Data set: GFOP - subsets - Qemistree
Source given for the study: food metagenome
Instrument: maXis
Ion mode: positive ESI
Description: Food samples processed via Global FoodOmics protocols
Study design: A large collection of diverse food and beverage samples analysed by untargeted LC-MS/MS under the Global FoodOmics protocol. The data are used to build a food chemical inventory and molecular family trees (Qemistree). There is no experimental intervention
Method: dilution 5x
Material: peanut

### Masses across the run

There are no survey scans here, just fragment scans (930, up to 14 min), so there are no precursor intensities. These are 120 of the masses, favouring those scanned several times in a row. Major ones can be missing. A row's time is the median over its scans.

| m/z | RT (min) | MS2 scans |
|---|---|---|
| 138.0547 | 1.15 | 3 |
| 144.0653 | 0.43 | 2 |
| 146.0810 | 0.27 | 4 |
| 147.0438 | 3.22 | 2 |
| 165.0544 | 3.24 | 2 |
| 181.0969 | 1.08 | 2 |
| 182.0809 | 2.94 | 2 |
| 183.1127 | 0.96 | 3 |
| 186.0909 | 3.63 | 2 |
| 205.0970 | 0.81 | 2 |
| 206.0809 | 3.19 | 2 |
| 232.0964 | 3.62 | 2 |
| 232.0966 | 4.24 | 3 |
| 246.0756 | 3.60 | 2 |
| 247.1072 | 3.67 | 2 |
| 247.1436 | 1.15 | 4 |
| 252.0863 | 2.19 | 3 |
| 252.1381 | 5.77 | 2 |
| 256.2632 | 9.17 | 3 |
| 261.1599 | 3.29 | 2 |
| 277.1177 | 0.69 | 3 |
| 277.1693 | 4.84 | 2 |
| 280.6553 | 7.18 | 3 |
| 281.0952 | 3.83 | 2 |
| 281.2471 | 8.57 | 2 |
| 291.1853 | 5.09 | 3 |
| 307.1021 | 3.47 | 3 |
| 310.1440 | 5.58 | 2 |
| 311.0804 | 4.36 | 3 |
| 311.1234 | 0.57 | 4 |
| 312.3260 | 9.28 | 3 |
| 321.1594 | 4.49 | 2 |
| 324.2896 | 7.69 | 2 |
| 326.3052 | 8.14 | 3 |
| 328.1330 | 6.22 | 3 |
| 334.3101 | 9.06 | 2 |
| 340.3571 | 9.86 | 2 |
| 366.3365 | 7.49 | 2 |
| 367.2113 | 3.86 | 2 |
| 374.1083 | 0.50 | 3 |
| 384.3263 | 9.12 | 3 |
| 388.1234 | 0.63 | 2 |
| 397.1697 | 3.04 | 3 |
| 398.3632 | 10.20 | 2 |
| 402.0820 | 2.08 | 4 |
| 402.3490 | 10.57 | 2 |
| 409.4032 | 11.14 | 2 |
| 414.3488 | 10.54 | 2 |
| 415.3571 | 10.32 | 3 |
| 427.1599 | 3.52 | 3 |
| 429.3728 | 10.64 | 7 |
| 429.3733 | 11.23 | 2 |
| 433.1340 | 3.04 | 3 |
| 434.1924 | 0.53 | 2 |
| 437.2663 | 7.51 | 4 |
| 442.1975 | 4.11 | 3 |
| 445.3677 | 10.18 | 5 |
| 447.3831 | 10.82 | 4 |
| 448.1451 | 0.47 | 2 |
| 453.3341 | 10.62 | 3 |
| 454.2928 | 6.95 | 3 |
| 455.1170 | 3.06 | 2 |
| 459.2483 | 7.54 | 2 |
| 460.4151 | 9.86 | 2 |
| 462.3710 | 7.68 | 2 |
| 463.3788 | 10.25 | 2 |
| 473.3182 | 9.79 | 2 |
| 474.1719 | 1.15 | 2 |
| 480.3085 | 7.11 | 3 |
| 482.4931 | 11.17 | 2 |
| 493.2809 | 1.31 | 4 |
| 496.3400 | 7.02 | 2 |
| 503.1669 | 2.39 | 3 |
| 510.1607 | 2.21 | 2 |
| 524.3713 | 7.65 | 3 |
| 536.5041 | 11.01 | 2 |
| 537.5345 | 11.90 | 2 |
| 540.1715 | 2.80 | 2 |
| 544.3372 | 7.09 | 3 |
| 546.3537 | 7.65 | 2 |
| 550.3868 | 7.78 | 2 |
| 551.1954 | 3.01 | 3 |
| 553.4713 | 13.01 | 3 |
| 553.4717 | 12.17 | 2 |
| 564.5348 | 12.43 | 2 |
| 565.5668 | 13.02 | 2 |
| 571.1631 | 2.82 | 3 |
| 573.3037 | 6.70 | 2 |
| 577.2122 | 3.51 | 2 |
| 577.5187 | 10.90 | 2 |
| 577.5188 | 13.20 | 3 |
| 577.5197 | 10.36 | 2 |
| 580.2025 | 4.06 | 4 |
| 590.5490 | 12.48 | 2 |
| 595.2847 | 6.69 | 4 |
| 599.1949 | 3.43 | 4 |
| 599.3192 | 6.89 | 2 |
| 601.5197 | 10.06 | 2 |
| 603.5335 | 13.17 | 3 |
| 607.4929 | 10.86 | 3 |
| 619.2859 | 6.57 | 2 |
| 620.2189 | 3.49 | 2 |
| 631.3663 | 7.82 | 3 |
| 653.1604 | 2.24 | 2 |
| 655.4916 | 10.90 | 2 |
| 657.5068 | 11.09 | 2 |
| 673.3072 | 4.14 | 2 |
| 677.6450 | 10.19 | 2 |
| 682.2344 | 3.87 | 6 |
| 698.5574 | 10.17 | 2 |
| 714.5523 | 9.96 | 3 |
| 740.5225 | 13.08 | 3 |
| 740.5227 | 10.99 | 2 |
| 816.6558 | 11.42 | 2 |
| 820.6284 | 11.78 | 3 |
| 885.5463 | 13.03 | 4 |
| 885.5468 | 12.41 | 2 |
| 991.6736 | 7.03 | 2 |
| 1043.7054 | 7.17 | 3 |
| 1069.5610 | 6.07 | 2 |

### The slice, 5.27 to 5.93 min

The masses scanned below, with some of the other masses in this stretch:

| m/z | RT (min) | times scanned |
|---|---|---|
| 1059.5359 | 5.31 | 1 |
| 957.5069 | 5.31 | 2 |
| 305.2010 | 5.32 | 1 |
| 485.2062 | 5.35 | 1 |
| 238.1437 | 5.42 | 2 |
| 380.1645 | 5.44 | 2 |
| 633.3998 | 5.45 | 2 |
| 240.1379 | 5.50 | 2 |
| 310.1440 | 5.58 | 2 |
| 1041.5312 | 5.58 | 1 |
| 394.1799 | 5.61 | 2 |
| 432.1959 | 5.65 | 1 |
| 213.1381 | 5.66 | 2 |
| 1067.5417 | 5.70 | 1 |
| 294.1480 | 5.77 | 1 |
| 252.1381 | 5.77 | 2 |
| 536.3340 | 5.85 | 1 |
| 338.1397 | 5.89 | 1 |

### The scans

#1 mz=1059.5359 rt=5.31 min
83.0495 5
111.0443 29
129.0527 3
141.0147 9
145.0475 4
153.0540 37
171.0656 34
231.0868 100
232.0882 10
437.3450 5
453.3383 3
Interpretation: Ion formula C52H83O22+; adduct and structure open. (p = 0.99). Class: Prenol lipids.
Peaks:
- 231.0868 = C10H15O6+
- 171.0656 = C8H11O4+
- 153.0540 = C8H9O3+
- 111.0443 = C6H7O2+
- 83.0495 = C5H7O+

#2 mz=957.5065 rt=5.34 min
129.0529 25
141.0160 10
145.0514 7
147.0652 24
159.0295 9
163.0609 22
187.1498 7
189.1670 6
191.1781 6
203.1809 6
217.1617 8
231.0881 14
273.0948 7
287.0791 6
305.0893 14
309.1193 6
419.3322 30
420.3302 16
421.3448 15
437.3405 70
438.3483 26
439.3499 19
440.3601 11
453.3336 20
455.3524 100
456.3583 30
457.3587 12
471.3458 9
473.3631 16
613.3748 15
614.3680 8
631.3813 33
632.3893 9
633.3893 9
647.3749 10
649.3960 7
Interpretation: Ion C48H77O19+, likely [M+H]+ of C48H76O19; structure open. (p = 0.79).
Peaks:
- 649.3960 = C36H57O10+
- 631.3813 = C36H55O9+
- 613.3748 = C36H53O8+
- 473.3631 = C30H49O4+
- 471.3458 = C30H47O4+
- 455.3524 = C30H47O3+
- 438.3483 = C30H46O2+•
- 437.3405 = C30H45O2+
- 421.3448 = C30H45O+
- 419.3322 = C30H43O+
- 309.1193 = C12H21O9+
- 163.0609 = C6H11O5+
- 159.0295 = C6H7O5+
- 147.0652 = C6H11O4+

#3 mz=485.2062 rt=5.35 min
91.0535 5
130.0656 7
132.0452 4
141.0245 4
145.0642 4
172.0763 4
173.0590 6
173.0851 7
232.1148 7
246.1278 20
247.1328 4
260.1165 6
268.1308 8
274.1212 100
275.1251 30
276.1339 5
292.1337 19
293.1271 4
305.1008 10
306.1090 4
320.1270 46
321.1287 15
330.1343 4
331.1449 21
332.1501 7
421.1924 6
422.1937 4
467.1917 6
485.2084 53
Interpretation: Fragments with one fitting formula: 130.0656 C9H8N+, 91.0535 C7H7+. Tentative formulas, best first: C21H33N4O7S+ 0.16.

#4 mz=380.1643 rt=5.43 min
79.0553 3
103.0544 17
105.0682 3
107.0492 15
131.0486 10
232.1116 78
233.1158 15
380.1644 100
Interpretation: Ion C26H22NO2+, likely [M]+ of C26H22NO2; structure open. (p = 0.73).
Peaks:
- 380.1644 = C26H22NO2+ precursor
- 232.1116 = C17H14N+
- 131.0486 = C9H7O+
- 107.0492 = C7H7O+
- 103.0544 = C8H7+
Chance of each structure for C26H22NO2 [M]+:
- O=C(O)C(Cc1ccccc1)[n+]1cc(-c2ccccc2)cc(-c2ccccc2)c1 (in silico), p=0.07
- O=C(O)C(Cc1ccccc1)[n+]1c(-c2ccccc2)cccc1-c1ccccc1 (in silico), p=0.05
- not listed, p=0.88

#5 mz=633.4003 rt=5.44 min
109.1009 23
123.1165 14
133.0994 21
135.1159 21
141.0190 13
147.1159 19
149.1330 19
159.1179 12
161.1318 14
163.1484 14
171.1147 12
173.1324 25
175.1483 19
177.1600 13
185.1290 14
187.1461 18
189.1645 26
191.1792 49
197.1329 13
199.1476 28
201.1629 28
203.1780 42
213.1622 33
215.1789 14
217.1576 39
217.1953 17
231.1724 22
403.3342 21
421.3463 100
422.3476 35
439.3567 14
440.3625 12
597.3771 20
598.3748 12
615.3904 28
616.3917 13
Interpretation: Ion C36H57O9+, likely [M+H]+ of C36H56O9; structure open. (p = 0.80).
Peaks:
- 615.3904 = C36H55O8+
- 597.3771 = C36H53O7+
- 439.3567 = C30H47O2+
- 421.3463 = C30H45O+
- 403.3342 = C30H43+
- 217.1953 = C16H25+
- 215.1789 = C16H23+
- 201.1629 = C15H21+
- 199.1476 = C15H19+
- 197.1329 = C15H17+
- 191.1792 = C14H23+
- 189.1645 = C14H21+
- 175.1483 = C13H19+
- 173.1324 = C13H17+
- 163.1484 = C12H19+
- 161.1318 = C12H17+
- 149.1330 = C11H17+
- 141.0190 = C6H5O4+
- 135.1159 = C10H15+
- 123.1165 = C9H15+
- 109.1009 = C8H13+

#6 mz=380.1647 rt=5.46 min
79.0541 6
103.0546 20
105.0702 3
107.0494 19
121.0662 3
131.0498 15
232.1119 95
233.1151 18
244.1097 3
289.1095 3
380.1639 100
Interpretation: Ion C26H22NO2+, likely [M]+ of C26H22NO2; structure open. (p = 0.73).
Peaks:
- 380.1639 = C26H22NO2+ precursor
- 232.1119 = C17H14N+
- 131.0498 = C9H7O+
- 107.0494 = C7H7O+
- 103.0546 = C8H7+
- 79.0541 = C6H7+
Chance of each structure for C26H22NO2 [M]+:
- O=C(O)C(Cc1ccccc1)[n+]1cc(-c2ccccc2)cc(-c2ccccc2)c1 (in silico), p=0.07
- O=C(O)C(Cc1ccccc1)[n+]1c(-c2ccccc2)cccc1-c1ccccc1 (in silico), p=0.05
- not listed, p=0.88

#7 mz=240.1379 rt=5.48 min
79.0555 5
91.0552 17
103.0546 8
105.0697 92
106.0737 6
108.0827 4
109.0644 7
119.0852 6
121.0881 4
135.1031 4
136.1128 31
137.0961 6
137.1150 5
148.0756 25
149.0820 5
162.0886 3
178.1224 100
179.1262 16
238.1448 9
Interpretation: Ion C16H18NO+, likely [M+H]+ of C16H17NO; structure open. (p = 0.96).
Peaks:
- 148.0756 = C9H10NO+
- 137.0961 = C9H13O+
- 136.1128 = C9H14N+
- 119.0852 = C9H11+
- 109.0644 = C7H9O+
- 105.0697 = C8H9+
- 103.0546 = C8H7+
- 91.0552 = C7H7+
Chance of each structure for C16H17NO [M+H]+:
- 2-phenyl-N-(2-phenylethyl)acetamide, O=C(Cc1ccccc1)NCCc1ccccc1, p=0.22
- not listed, p=0.78

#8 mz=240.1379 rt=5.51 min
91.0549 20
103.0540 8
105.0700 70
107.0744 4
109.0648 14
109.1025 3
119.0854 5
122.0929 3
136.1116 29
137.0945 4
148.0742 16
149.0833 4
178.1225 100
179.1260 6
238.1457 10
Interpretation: Ion C16H18NO+, likely [M+H]+ of C16H17NO; structure open. (p = 0.97).
Peaks:
- 136.1116 = C9H14N+
- 119.0854 = C9H11+
- 109.0648 = C7H9O+
- 105.0700 = C8H9+
- 103.0540 = C8H7+
- 91.0549 = C7H7+
Chance of each structure for C16H17NO [M+H]+:
- 2-phenyl-N-(2-phenylethyl)acetamide, O=C(Cc1ccccc1)NCCc1ccccc1, p=0.22
- not listed, p=0.78

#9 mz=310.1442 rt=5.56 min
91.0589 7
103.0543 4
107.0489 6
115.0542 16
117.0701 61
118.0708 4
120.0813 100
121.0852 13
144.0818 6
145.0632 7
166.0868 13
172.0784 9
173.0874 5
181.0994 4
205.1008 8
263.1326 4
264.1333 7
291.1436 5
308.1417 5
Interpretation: Ion C19H20NO3+, likely [M+H]+ of C19H19NO3; structure open. (p = 0.82). Class: Carboxylic acids and derivatives.
Peaks:
- 205.1008 = C16H13+
- 166.0868 = C9H12NO2+
- 144.0818 = C10H10N+
- 120.0813 = C8H10N+
- 117.0701 = C9H9+
- 115.0542 = C9H7+
- 107.0489 = C7H7O+
- 103.0543 = C8H7+

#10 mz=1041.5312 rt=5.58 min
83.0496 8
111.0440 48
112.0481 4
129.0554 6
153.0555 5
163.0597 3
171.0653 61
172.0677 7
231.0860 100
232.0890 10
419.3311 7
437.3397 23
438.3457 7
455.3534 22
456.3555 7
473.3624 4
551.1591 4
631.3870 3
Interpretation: Ion C52H81O21+, likely [M+H]+ of C52H80O21; structure open. (p = 0.77).
Peaks:
- 473.3624 = C30H49O4+
- 455.3534 = C30H47O3+
- 437.3397 = C30H45O2+
- 419.3311 = C30H43O+
- 231.0860 = C10H15O6+
- 171.0653 = C8H11O4+
- 153.0555 = C8H9O3+
- 129.0554 = C6H9O3+
- 111.0440 = C6H7O2+
- 83.0496 = C5H7O+

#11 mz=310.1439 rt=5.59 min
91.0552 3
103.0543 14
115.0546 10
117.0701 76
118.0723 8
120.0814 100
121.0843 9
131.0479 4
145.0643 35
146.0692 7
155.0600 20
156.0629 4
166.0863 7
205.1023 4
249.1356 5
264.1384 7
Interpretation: Ion C19H20NO3+, likely [M+H]+ of C19H19NO3; structure open. (p = 0.84). Class: Carboxylic acids and derivatives.
Peaks:
- 264.1384 = C18H18NO+
- 166.0863 = C9H12NO2+
- 145.0643 = C10H9O+
- 120.0814 = C8H10N+
- 117.0701 = C9H9+
- 115.0546 = C9H7+
- 103.0543 = C8H7+

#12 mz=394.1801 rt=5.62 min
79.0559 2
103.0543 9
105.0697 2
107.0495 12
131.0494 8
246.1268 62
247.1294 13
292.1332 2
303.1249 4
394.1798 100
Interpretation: Best ion formula, uncertain: C27H24NO2+. (p = 0.83).
Peaks:
- 394.1798 = C27H24NO2+ precursor
- 246.1268 = C18H16N+
- 131.0494 = C9H7O+
- 107.0495 = C7H7O+
- 103.0543 = C8H7+

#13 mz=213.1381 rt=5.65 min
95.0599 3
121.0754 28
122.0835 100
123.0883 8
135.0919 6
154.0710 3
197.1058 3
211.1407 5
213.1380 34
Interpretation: Ion C14H17N2+, likely [M+H]+ of C14H16N2; structure open. (p = 0.99).
Peaks:
- 213.1380 = C14H17N2+ precursor
- 135.0919 = C8H11N2+
- 122.0835 = C7H10N2+•
- 121.0754 = C7H9N2+
Chance of each structure for C14H16N2 [M+H]+:
- 3,5-dimethyl-2-(2-phenylethyl)pyrazine, Cc1cnc(CCc2ccccc2)c(C)n1, p=0.09
- 2,5-dimethyl-3-(2-phenylethyl)pyrazine, Cc1cnc(C)c(CCc2ccccc2)n1 (in silico), p=0.03
- not listed, p=0.88

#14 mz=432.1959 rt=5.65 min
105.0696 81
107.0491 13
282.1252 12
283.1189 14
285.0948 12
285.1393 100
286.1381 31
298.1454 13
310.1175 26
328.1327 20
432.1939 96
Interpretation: Precursor loses C6H10O4 to 286.1381. Fragments with one fitting formula: 107.0491 C7H7O+, 105.0696 C8H9+. Tentative formulas, best first: C22H30N3O4S+ 0.15.

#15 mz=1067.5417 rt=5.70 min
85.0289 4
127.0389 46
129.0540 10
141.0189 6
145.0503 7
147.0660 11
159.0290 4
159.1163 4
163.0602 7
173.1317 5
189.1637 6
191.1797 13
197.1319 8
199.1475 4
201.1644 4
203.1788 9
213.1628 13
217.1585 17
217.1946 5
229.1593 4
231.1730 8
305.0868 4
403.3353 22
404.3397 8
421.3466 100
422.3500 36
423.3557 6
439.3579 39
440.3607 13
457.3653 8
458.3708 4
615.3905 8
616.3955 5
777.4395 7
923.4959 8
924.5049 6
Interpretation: Best ion formula, uncertain: C54H84N4NaO12S2+. Another ion of the same compound would help confirm this. (p = 0.60).
Peaks:
- 229.1593 = C16H21O+
- 217.1946 = C16H25+
- 217.1585 = C15H21O+
- 203.1788 = C15H23+
- 201.1644 = C15H21+
- 197.1319 = C15H17+
- 191.1797 = C14H23+
- 189.1637 = C14H21+
- 173.1317 = C13H17+
- 141.0189 = C6H5O4+
- 129.0540 = C6H9O3+
- 127.0389 = C6H7O3+

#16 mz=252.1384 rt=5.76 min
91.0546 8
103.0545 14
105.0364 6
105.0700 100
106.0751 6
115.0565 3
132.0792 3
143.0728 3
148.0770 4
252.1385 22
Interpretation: Ion formula C17H18NO+; adduct and structure open. (p = 0.99).
Peaks:
- 252.1385 = C17H18NO+ precursor
- 105.0700 = C8H9+
- 103.0545 = C8H7+
- 91.0546 = C7H7+

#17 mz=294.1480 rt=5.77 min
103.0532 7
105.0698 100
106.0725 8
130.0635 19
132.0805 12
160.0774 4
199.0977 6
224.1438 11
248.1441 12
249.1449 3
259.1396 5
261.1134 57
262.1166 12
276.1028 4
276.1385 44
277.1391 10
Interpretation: Precursor loses H2O to 276.1385. Fragments with one fitting formula: 132.0805 C9H10N+, 105.0698 C8H9+.

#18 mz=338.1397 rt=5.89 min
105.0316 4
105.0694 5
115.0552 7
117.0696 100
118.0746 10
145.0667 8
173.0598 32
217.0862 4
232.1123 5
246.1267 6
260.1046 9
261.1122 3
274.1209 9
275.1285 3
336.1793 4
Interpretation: Ion formula C20H20NO4+; adduct and structure open. (p = 1.00).
Peaks:
- 246.1267 = C18H16N+
- 232.1123 = C17H14N+
- 217.0862 = C13H13O3+
- 173.0598 = C11H9O2+
- 117.0696 = C9H9+
- 115.0552 = C9H7+
- 105.0694 = C8H9+

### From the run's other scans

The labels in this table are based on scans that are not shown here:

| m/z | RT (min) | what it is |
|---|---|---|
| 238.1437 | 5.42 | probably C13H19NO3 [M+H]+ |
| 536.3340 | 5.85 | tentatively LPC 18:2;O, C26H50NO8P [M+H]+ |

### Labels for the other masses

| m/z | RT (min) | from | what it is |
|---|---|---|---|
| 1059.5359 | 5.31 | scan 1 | C52H83O22+ |
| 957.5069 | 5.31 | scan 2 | probably C48H76O19 [M+H]+ |
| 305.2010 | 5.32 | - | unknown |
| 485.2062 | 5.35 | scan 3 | unknown |
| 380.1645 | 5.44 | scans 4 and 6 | probably C26H22NO2 [M]+ |
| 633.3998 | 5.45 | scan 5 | probably C36H56O9 [M+H]+ |
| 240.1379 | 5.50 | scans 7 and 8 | probably C16H17NO [M+H]+ |
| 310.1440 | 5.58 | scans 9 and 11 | probably C19H19NO3 [M+H]+ |
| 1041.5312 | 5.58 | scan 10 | probably C52H80O21 [M+H]+ |
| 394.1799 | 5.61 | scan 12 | tentatively C27H24NO2+ |
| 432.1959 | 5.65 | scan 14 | unknown |
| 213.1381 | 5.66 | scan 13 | probably C14H16N2 [M+H]+ |
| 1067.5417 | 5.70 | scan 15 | tentatively C54H84N4NaO12S2+ |
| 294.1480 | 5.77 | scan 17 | unknown |
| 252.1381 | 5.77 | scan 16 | C17H18NO+ |
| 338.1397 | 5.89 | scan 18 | C20H20NO4+ |